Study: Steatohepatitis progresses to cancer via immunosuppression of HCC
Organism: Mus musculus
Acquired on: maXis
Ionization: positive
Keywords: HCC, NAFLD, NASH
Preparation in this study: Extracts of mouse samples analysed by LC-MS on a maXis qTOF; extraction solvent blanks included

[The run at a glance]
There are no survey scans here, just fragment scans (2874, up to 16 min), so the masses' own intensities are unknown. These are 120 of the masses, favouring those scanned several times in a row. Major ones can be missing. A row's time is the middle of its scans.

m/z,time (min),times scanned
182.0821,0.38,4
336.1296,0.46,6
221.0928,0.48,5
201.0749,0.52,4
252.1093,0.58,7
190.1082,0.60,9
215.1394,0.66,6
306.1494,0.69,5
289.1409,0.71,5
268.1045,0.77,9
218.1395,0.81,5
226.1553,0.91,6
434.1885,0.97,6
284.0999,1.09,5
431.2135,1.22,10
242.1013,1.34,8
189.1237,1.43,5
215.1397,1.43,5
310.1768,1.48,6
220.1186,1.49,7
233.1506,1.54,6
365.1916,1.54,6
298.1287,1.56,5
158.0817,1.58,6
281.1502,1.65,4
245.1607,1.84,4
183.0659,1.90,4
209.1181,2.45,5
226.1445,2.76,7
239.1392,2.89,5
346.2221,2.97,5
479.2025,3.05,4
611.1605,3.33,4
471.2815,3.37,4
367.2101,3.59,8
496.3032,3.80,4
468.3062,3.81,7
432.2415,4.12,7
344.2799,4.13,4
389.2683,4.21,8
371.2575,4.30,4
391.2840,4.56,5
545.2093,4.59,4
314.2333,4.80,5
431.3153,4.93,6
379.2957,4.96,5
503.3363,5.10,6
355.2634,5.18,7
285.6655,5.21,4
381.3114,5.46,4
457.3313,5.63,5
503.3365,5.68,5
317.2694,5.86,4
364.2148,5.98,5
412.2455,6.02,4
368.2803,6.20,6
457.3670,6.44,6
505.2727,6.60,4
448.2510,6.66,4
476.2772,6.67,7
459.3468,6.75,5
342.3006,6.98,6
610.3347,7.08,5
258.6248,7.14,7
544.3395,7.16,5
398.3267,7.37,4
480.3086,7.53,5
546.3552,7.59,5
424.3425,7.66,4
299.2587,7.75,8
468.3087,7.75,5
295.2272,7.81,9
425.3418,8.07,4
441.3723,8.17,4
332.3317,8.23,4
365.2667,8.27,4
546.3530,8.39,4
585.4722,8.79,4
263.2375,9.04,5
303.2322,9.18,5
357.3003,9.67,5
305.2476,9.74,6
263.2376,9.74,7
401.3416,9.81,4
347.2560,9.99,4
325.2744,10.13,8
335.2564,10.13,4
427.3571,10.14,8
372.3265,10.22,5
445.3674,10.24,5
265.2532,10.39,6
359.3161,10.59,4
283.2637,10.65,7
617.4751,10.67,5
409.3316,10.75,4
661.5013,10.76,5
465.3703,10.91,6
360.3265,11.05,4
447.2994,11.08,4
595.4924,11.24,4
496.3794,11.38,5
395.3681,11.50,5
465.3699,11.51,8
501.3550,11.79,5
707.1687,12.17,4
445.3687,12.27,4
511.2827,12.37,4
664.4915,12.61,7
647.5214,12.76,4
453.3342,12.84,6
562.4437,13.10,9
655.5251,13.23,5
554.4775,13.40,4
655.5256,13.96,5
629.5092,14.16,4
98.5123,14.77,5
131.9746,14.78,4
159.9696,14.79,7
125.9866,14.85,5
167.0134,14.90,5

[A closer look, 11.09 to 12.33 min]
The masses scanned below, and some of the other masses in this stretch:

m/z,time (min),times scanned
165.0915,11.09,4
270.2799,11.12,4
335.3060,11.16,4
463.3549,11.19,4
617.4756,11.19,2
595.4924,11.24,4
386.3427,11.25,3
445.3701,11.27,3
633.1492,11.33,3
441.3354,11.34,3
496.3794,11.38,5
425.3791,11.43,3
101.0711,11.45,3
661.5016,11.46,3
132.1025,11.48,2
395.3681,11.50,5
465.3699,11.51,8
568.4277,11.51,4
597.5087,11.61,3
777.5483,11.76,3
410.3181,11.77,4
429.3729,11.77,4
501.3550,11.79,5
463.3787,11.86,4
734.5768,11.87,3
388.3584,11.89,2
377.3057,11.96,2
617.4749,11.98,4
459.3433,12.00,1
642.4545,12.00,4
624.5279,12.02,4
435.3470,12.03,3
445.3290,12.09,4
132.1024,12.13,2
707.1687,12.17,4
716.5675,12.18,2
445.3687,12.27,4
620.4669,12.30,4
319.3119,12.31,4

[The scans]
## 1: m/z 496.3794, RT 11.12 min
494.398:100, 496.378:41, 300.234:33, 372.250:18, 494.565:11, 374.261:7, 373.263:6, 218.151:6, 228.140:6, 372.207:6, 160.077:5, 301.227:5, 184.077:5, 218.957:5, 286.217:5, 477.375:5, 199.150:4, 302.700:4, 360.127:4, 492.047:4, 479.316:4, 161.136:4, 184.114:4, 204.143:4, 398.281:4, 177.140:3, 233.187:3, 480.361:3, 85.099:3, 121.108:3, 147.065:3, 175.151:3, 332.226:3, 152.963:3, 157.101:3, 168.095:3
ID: Best ion formula, uncertain: C32H50NO3+. A better scan would help confirm this.

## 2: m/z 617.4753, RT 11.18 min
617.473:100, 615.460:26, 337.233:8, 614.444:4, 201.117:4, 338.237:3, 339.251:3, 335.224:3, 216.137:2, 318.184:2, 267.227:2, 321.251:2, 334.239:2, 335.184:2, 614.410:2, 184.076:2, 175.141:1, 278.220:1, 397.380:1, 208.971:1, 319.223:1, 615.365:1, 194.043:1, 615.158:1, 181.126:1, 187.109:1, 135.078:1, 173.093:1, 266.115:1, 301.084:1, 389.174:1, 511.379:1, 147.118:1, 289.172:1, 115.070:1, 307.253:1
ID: Best ion formula, uncertain: C36H66NaO6+. A better scan would help confirm this.

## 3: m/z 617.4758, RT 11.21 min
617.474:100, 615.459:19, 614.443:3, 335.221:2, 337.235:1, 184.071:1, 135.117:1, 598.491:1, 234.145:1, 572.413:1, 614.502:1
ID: C36H66NaO6+; most likely C36H66O6 as [M+Na]+. No structure assigned.

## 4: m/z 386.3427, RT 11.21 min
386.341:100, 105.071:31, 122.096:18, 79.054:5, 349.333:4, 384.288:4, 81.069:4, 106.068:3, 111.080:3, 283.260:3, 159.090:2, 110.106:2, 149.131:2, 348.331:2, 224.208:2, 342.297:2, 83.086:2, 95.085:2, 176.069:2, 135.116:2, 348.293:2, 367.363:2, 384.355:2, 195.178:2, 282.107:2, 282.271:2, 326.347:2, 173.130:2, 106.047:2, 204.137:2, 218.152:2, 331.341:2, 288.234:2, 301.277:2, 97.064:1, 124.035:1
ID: C26H44NO+; most likely C26H43NO as [M+H]+. No structure assigned.

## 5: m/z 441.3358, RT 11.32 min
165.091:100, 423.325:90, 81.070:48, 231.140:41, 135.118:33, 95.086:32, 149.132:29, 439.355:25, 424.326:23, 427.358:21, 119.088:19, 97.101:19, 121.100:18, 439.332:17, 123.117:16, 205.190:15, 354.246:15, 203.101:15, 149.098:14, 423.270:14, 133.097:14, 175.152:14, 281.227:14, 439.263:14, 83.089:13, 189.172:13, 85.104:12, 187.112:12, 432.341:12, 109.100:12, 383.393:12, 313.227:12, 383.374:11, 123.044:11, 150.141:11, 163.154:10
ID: Composition C29H45O3+; not identified further.
Chance of each structure for C29H44O3 [M+H]+: Vatiquinone, CC(C)=CCCC(C)=CCCC(C)=CCCC(C)(O)CCC1=C(C)C(=O)C(C)=C(C)C1=O: 0.47 | 13'-hydroxy-alpha-tocotrienol, CC(=CCCC(C)=CCCC(C)=CCCC1(C)CCc2c(C)c(O)c(C)c(C)c2O1)CO: 0.08 | none of these: 0.45

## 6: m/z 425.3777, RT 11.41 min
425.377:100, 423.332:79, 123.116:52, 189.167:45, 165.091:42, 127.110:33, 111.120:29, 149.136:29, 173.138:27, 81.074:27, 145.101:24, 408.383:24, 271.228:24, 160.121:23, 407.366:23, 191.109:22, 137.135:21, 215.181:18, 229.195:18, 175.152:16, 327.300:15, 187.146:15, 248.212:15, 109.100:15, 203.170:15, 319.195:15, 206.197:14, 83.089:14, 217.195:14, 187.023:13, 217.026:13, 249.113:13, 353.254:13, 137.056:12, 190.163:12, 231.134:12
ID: Precursor loses H2O to 407.366. Best ion formula, uncertain: C30H49O+. Some main peaks are unassigned, so the spectrum may be mixed.

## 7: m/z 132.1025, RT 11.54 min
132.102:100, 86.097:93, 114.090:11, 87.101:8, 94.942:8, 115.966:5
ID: C6H14NO2+; most likely C6H13NO2 as [M+H]+. No structure assigned.
Chance of each structure for C6H13NO2 [M+H]+: Leucine, CC(C)CC(N)C(=O)O: 0.21 | none of these: 0.79

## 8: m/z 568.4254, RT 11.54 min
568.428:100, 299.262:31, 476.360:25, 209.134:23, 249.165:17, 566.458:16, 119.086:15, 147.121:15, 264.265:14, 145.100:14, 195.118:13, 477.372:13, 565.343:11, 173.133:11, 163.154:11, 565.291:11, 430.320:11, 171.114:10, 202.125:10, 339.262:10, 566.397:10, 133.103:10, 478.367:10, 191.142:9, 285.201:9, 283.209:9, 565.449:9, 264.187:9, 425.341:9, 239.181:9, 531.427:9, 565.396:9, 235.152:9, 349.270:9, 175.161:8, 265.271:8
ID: Low-mass fragments fit 173.133 C13H17+, 119.086 C9H11+.

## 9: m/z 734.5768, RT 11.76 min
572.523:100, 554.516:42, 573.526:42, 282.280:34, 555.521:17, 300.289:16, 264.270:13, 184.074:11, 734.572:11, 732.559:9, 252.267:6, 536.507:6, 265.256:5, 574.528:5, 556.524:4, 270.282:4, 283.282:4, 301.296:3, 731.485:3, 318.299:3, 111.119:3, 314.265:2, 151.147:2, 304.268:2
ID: C40H80NO10+; most likely C40H79NO10 as [M+H]+. No structure assigned.

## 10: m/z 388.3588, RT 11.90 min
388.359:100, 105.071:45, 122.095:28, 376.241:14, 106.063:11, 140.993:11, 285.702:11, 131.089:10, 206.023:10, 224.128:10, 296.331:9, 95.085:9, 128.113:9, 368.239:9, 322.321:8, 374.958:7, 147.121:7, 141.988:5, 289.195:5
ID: C26H46NO+; most likely C26H45NO as [M+H]+. No structure assigned.

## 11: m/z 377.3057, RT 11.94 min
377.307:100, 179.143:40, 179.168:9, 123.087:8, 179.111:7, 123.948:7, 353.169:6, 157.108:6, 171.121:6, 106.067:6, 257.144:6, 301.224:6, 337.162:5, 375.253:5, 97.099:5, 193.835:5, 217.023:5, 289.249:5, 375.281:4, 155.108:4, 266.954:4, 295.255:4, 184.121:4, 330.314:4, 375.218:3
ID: Best ion formula, uncertain: C24H41O3+. A better scan would help confirm this.

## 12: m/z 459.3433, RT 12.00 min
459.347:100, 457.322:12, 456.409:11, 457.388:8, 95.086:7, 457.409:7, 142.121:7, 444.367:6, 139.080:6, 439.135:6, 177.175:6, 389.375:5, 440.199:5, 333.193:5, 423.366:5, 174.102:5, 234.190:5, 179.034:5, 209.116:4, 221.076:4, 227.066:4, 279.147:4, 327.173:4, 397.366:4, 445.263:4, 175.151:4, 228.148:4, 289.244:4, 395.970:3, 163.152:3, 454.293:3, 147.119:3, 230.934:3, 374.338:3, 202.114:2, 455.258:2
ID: Precursor loses HCl to 423.366. Low-mass fragments fit 95.086 C7H11+.

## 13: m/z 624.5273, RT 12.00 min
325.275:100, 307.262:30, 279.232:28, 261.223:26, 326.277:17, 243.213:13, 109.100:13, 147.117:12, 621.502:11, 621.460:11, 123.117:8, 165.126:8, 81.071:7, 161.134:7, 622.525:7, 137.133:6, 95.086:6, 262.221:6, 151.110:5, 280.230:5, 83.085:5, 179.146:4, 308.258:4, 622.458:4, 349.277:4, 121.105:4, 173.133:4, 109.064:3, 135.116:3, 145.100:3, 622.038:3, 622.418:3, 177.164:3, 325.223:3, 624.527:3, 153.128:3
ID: Low-mass fragments fit 161.134 C12H17+, 147.117 C11H15+, 137.133 C10H17+, 123.117 C9H15+, 81.071 C6H9+.

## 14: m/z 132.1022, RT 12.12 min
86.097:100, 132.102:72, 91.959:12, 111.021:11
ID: C6H14NO2+; most likely C6H13NO2 as [M+H]+. No structure assigned. Likely class: Carboxylic acids and derivatives.

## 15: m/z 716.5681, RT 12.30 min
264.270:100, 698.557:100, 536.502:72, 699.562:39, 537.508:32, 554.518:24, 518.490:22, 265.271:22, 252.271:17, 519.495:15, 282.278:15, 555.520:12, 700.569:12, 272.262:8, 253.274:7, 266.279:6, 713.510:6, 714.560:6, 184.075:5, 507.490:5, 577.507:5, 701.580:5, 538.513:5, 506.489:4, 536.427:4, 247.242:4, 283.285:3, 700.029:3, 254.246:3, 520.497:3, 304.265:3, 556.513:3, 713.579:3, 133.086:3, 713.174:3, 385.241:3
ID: C40H78NO9+; most likely C40H77NO9 as [M+H]+. No structure assigned. Likely class: Sphingolipids.

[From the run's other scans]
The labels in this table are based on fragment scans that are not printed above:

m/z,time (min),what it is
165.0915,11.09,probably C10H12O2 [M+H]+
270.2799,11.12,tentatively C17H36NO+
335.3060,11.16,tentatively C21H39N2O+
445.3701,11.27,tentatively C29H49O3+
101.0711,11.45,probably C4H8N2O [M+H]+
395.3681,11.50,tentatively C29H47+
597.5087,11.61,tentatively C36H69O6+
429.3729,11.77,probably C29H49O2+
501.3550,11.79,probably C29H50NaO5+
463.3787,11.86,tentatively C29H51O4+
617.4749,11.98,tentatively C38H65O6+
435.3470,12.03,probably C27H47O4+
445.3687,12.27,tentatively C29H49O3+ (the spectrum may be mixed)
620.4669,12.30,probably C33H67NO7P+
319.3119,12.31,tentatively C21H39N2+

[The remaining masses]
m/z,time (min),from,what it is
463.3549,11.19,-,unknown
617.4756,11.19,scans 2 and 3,probably C36H66O6 [M+Na]+
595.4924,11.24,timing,probably [M+H]+ of the molecule that gives 617.4756 (C36H66O6)
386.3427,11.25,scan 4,probably C26H43NO [M+H]+
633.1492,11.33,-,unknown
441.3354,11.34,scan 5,C29H45O3+
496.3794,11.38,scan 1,tentatively C32H50NO3+
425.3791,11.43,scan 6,tentatively C30H49O+ (the spectrum may be mixed)
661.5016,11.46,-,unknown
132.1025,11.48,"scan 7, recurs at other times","probably C6H13NO2 [M+H]+ (perhaps background, or a peak's tail)"
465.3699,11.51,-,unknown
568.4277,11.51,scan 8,unknown
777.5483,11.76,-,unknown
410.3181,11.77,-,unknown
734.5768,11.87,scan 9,probably C40H79NO10 [M+H]+
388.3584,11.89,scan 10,probably C26H45NO [M+H]+
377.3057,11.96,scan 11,tentatively C24H41O3+
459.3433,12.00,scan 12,unknown
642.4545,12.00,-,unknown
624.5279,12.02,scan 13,unknown
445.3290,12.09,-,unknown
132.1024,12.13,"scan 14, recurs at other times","probably C6H13NO2 [M+H]+ (perhaps background, or a peak's tail)"
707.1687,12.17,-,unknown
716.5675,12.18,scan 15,probably C40H77NO9 [M+H]+

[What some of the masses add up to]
- At 11.19 min, 2 masses probably come from one molecule, C36H66O6: 617.4756 [M+Na]+ and 595.4924 [M+H]+.